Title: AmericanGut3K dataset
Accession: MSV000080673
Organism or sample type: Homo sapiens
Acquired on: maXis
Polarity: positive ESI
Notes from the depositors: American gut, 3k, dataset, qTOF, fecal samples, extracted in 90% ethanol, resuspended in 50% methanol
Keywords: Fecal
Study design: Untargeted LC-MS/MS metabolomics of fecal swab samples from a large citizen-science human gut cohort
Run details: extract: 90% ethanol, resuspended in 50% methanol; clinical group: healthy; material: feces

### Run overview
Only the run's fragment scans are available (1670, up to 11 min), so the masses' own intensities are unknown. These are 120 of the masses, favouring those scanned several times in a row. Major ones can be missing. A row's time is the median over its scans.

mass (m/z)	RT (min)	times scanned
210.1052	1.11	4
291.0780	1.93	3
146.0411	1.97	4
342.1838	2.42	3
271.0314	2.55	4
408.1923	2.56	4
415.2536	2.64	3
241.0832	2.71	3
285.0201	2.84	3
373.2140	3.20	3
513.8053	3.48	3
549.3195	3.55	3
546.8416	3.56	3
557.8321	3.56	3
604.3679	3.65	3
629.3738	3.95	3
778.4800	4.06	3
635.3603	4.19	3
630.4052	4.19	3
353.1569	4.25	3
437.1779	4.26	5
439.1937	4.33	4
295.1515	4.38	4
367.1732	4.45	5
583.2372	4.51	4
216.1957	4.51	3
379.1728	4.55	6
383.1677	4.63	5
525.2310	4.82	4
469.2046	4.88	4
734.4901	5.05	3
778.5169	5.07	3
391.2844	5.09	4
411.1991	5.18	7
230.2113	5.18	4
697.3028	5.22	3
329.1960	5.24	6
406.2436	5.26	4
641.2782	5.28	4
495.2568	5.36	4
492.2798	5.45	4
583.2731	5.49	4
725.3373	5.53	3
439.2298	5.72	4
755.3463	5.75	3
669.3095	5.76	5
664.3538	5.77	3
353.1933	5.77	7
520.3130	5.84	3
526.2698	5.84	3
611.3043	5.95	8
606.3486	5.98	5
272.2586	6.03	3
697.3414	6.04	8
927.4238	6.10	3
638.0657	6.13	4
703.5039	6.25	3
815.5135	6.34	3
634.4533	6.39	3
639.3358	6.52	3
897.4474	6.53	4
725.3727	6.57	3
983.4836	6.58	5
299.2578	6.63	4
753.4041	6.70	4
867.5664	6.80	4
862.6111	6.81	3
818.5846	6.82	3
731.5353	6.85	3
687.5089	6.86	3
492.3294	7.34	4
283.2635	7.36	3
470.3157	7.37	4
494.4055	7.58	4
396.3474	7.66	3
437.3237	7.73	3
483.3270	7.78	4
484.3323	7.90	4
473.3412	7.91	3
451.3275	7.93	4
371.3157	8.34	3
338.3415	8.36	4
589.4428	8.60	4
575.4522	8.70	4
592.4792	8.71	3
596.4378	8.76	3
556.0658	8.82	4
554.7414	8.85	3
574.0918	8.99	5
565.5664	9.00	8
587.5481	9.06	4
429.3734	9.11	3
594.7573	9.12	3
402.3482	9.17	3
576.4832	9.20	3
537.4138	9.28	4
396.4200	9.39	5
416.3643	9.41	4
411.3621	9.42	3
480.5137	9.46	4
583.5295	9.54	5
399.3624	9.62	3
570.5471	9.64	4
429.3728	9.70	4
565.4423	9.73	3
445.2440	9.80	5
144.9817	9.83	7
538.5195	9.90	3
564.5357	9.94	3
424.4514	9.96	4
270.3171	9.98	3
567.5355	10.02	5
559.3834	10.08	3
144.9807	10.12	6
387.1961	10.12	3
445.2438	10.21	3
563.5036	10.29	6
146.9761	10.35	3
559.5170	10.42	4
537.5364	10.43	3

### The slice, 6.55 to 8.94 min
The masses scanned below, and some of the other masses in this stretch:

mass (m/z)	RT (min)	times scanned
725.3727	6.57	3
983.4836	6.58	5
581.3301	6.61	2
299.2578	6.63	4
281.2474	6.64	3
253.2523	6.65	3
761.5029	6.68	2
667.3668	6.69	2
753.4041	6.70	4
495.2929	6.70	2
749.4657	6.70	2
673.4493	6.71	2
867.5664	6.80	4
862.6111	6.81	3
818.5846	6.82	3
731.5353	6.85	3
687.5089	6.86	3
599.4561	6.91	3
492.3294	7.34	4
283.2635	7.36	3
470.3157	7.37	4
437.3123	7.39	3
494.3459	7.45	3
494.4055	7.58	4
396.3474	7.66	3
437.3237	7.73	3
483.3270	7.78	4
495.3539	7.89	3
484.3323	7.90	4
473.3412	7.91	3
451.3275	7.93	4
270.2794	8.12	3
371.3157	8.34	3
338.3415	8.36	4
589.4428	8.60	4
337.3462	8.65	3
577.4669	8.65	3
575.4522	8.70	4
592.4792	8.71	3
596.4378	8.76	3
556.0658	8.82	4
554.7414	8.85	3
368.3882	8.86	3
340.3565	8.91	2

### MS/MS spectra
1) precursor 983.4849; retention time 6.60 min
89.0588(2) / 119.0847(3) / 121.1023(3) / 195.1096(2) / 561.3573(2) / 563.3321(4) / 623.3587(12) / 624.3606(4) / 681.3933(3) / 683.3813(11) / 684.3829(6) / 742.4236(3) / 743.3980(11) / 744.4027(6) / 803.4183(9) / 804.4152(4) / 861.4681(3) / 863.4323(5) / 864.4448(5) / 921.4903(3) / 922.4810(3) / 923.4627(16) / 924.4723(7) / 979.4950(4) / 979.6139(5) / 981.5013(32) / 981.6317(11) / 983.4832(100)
Ion formula probably C47H76NaO20+. A better scan would help confirm this. (p = 0.81).
Assigned peaks:
- 983.4832 = precursor
- 804.4152 = C39H64O17+•
- 803.4183 = C41H64NaO14+
- 744.4027 = C39H61NaO12+•
- 684.3829 = C37H57NaO10+•
- 563.3321 = C33H48NaO6+
- 119.0847 = C9H11+
- 89.0588 = C4H9O2+

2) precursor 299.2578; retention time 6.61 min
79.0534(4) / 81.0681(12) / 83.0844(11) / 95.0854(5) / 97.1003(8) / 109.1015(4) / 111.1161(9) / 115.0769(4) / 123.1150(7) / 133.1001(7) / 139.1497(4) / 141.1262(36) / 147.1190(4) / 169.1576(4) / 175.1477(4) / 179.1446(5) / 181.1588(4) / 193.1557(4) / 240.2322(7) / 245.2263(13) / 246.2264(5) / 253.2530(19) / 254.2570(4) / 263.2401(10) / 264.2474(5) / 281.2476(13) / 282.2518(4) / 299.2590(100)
C18H35O3+; most likely C18H34O3 as [M+H]+. No structure assigned. (p = 0.86).
Assigned peaks:
- 299.2590 = precursor
- 281.2476 = C18H33O2+
- 253.2530 = C17H33O+
- 245.2263 = C18H29+
- 181.1588 = C12H21O+
- 169.1576 = C11H21O+
- 141.1262 = C9H17O+
- 133.1001 = C10H13+
- 111.1161 = C8H15+
- 109.1015 = C8H13+
- 97.1003 = C7H13+
- 95.0854 = C7H11+
- 83.0844 = C6H11+
- 79.0534 = C6H7+
Possible structures for C18H34O3 [M+H]+ (probability):
- 10-Oxooctadecanoic acid, CCCCCCCCC(=O)CCCCCCCCC(=O)O 0.26
- FA 18:1+1O, CCCCCCCCC1OC1CCCCCCCC(=O)O 0.05
- something else 0.69

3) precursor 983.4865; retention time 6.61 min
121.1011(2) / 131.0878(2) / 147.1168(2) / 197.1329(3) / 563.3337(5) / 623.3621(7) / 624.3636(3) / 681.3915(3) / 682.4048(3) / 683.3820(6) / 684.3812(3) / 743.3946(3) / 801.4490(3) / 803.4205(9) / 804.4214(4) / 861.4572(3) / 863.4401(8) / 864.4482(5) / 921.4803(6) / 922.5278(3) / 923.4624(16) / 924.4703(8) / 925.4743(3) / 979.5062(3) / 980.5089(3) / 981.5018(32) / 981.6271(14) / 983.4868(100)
Ion formula probably C47H76NaO20+. A better scan would help confirm this. (p = 0.79).
Assigned peaks:
- 983.4868 = precursor
- 921.4803 = C46H74NaO17+
- 743.3946 = C39H60NaO12+
- 563.3337 = C33H48NaO6+
- 197.1329 = C15H17+
- 147.1168 = C11H15+
- 121.1011 = C9H13+

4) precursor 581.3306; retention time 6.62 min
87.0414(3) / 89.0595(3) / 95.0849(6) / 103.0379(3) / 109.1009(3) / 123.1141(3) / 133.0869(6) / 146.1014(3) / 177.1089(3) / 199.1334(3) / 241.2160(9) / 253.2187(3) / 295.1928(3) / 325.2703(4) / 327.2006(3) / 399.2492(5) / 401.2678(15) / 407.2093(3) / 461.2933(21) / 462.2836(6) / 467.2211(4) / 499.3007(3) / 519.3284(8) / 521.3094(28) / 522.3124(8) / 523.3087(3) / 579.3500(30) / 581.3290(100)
Ion formula probably C29H50NaO10+. (p = 0.57).
Assigned peaks:
- 581.3290 = precursor
- 519.3284 = C28H48NaO7+
- 467.2211 = C22H36NaO9+
- 401.2678 = C23H38NaO4+
- 399.2492 = C23H36NaO4+
- 327.2006 = C14H31O8+
- 325.2703 = C18H38NaO3+
- 241.2160 = C15H29O2+
- 199.1334 = C11H19O3+
- 109.1009 = C8H13+
- 103.0379 = C4H7O3+
- 95.0849 = C7H11+
- 89.0595 = C4H9O2+

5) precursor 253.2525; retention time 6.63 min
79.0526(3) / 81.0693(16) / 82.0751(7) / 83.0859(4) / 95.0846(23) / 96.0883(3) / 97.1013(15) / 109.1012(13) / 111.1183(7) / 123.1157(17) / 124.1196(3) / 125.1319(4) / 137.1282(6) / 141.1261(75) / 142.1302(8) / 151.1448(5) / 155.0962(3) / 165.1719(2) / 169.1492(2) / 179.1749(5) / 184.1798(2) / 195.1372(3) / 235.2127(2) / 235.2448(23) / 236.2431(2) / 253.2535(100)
C17H33O+; most likely C17H32O as [M+H]+. No structure assigned. (p = 0.89).
Assigned peaks:
- 253.2535 = precursor
- 141.1261 = C9H17O+
- 125.1319 = C9H17+
- 123.1157 = C9H15+
- 109.1012 = C8H13+
- 97.1013 = C7H13+
- 95.0846 = C7H11+
- 83.0859 = C6H11+
- 81.0693 = C6H9+

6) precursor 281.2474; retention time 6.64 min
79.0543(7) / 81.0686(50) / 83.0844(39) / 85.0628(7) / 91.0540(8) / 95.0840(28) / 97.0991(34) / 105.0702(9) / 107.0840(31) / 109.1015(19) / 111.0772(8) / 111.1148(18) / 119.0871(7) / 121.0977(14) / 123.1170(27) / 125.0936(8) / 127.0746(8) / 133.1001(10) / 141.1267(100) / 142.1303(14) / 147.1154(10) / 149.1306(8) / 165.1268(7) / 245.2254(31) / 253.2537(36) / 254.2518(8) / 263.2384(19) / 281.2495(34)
Comes out with scan 2, and together they fit one molecule, C18H34O3, as [M+H]+ there and [M+H-H2O]+ here. The ion is then C18H33O2+.
Assigned peaks:
- 281.2495 = precursor
- 253.2537 = C17H33O+
- 245.2254 = C18H29+
- 165.1268 = C11H17O+
- 141.1267 = C9H17O+
- 133.1001 = C10H13+
- 127.0746 = C7H11O2+
- 123.1170 = C9H15+
- 109.1015 = C8H13+
- 105.0702 = C8H9+
- 91.0540 = C7H7+
- 83.0844 = C6H11+
- 79.0543 = C6H7+

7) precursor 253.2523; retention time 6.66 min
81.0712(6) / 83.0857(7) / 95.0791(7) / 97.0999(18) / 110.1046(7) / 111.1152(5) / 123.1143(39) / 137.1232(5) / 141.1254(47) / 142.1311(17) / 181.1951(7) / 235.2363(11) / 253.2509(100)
The ion is C17H33O+. A better scan would help confirm this.

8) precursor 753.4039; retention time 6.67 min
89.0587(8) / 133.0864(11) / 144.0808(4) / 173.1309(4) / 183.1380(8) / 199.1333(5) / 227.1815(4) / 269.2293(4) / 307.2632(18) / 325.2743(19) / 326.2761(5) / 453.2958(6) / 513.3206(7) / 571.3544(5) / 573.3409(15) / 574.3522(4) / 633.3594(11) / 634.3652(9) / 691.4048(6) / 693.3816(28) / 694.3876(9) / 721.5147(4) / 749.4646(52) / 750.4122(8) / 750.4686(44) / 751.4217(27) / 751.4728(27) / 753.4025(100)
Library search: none. No formula scored well. Mass differences fit C2H4O2 to 693.3816, C6H12O6 to 573.3409. By mass alone: 144.0808 C10H10N+, 133.0864 C6H13O3+, 89.0587 C4H9O2+.

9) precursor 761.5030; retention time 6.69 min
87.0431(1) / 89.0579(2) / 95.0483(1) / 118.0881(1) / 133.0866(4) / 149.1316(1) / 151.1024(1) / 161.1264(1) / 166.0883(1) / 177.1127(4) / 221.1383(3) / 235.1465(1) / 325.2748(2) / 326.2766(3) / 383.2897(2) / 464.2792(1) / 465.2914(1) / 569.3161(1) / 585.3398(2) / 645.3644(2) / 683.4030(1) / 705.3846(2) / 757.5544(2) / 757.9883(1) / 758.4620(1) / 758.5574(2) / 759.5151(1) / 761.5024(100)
Ion formula probably C40H73O13+. A better scan would help confirm this.

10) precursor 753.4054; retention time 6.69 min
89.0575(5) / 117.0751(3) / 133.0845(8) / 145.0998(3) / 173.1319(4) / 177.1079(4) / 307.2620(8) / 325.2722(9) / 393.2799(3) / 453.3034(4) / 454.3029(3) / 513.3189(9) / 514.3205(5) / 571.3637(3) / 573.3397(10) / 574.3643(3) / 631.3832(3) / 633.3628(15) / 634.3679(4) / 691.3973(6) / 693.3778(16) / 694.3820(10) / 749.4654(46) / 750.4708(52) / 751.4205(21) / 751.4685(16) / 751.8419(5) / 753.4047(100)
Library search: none. No formula scored well. Mass differences fit C6H12O6 to 573.3397. By mass alone: 173.1319 C13H17+.

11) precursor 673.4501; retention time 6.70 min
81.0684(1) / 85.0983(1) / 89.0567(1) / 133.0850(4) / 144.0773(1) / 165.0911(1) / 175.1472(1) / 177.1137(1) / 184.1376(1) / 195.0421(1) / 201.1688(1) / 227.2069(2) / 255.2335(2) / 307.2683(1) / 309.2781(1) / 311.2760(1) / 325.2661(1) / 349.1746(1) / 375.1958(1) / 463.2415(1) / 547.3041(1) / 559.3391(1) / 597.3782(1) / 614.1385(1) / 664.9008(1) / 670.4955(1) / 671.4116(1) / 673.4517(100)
Ion formula probably C36H65O11+. A better scan would help confirm this.

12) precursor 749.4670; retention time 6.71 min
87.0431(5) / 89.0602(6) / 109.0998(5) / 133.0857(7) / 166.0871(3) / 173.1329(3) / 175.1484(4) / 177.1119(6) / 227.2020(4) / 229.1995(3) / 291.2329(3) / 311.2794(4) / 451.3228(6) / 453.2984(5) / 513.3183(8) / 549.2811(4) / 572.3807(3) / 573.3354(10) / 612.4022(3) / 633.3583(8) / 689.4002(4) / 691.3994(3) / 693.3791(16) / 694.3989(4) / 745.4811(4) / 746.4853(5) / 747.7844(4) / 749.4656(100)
The ion is C36H70NaO14+. Another ion of the same compound would help confirm this.

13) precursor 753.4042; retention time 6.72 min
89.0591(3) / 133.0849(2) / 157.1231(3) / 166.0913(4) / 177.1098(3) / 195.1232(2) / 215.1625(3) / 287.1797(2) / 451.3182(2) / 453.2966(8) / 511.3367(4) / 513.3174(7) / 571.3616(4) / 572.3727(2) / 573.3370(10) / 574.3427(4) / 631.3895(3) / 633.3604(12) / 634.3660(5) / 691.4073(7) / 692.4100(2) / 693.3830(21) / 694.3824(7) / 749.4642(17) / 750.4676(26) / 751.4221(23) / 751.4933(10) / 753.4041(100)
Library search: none. No formula scored well. Mass differences fit C2H4O2 to 693.3830, C6H12O6 to 573.3370. By mass alone: 89.0591 C4H9O2+.

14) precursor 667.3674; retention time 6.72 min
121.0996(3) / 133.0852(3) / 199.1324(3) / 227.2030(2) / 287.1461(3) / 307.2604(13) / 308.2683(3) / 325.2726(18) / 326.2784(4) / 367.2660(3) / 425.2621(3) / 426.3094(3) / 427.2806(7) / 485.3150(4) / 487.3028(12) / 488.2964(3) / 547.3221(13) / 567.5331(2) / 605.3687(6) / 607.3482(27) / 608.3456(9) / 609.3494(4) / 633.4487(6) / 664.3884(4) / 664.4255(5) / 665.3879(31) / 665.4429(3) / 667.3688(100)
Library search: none. No formula scored well. Mass differences fit C2H4O2 to 607.3482, C6H12O6 to 487.3028.

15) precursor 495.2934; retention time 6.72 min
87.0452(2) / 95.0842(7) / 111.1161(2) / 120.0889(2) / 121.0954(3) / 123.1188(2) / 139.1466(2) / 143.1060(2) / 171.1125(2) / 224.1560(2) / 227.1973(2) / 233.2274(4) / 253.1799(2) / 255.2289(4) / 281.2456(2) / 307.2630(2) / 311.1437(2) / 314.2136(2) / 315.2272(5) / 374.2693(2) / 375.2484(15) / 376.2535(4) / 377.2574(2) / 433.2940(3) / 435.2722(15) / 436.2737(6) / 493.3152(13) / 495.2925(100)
Ion formula probably C25H44NaO8+. A better scan would help confirm this.

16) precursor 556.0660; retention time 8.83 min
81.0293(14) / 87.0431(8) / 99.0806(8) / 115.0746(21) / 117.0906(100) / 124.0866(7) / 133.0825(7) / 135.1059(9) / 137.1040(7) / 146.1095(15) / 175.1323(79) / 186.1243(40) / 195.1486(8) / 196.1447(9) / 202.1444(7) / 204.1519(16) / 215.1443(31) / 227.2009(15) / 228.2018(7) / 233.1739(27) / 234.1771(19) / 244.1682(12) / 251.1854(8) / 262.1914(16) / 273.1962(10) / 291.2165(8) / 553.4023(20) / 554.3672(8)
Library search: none. No formula scored well. By mass alone: 99.0806 C6H11O+, 87.0431 C4H7O2+.

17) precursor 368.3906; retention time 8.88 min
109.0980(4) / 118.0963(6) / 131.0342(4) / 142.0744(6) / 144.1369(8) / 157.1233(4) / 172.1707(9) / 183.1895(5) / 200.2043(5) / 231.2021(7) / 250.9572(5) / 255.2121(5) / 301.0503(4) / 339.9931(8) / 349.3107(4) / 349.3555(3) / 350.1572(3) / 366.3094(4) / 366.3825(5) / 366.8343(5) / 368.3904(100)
The ion is C24H50NO+. A better scan would help confirm this.

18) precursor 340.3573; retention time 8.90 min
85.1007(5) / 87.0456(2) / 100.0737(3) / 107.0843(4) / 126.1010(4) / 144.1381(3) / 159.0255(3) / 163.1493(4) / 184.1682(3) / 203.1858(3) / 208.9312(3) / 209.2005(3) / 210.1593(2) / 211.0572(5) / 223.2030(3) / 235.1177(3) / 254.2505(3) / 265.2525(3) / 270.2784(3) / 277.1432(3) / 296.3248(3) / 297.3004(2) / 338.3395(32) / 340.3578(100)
Ion formula probably C22H46NO+.

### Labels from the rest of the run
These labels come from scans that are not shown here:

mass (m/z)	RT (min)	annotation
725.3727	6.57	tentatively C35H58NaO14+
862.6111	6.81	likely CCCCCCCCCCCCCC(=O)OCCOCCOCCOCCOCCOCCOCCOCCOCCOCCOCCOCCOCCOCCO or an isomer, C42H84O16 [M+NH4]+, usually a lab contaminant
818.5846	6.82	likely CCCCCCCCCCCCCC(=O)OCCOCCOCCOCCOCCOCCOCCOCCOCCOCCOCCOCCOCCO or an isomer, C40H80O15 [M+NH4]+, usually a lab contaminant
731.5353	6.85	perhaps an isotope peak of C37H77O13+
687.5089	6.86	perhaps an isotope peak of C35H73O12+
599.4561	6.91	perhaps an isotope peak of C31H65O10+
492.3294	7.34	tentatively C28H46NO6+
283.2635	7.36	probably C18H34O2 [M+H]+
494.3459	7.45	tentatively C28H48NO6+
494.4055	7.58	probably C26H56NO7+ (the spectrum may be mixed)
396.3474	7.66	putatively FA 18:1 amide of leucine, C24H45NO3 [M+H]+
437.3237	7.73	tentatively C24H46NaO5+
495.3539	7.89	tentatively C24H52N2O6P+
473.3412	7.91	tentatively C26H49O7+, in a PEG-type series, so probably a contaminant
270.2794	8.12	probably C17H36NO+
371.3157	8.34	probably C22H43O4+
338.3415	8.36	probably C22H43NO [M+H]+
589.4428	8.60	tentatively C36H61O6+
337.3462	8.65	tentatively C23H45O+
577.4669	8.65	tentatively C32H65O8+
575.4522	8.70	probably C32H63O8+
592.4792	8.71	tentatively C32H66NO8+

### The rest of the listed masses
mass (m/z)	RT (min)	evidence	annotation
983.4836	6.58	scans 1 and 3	tentatively C47H76NaO20+
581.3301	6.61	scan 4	tentatively C29H50NaO10+
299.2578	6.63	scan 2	probably C18H34O3 [M+H]+
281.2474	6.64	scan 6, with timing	probably [M+H-H2O]+ of the molecule that gives 299.2578 (C18H34O3)
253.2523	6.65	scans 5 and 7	probably C17H32O [M+H]+
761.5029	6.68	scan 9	tentatively C40H73O13+
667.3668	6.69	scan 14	unassigned
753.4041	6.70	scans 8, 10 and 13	unassigned
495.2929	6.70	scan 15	tentatively C25H44NaO8+
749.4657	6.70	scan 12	probably C36H70NaO14+, in a PEG-type series, so probably a contaminant
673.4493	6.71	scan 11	tentatively C36H65O11+
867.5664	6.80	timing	probably [M+Na]+ of the molecule that gives 862.6111 (C42H84O16), usually a lab contaminant
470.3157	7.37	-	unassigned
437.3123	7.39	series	likely an ethoxylated polymer, in a series with steps of C2H4O
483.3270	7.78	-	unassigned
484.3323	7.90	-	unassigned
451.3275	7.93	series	likely an ethoxylated polymer, in a series with steps of C2H4O
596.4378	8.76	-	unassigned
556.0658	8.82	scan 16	unassigned
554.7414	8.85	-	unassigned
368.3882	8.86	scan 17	probably C24H50NO+
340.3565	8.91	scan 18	tentatively C22H46NO+

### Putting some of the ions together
- At 6.63 min, 2 masses probably come from one molecule, C18H34O3: 299.2578 [M+H]+ and 281.2474 [M+H-H2O]+.
- At 6.81 min, 2 masses probably come from one molecule, likely CCCCCCCCCCCCCC(=O)OCCOCCOCCOCCOCCOCCOCCOCCOCCOCCOCCOCCOCCOCCO or an isomer (C42H84O16), usually a lab contaminant: 862.6111 [M+NH4]+ and 867.5664 [M+Na]+.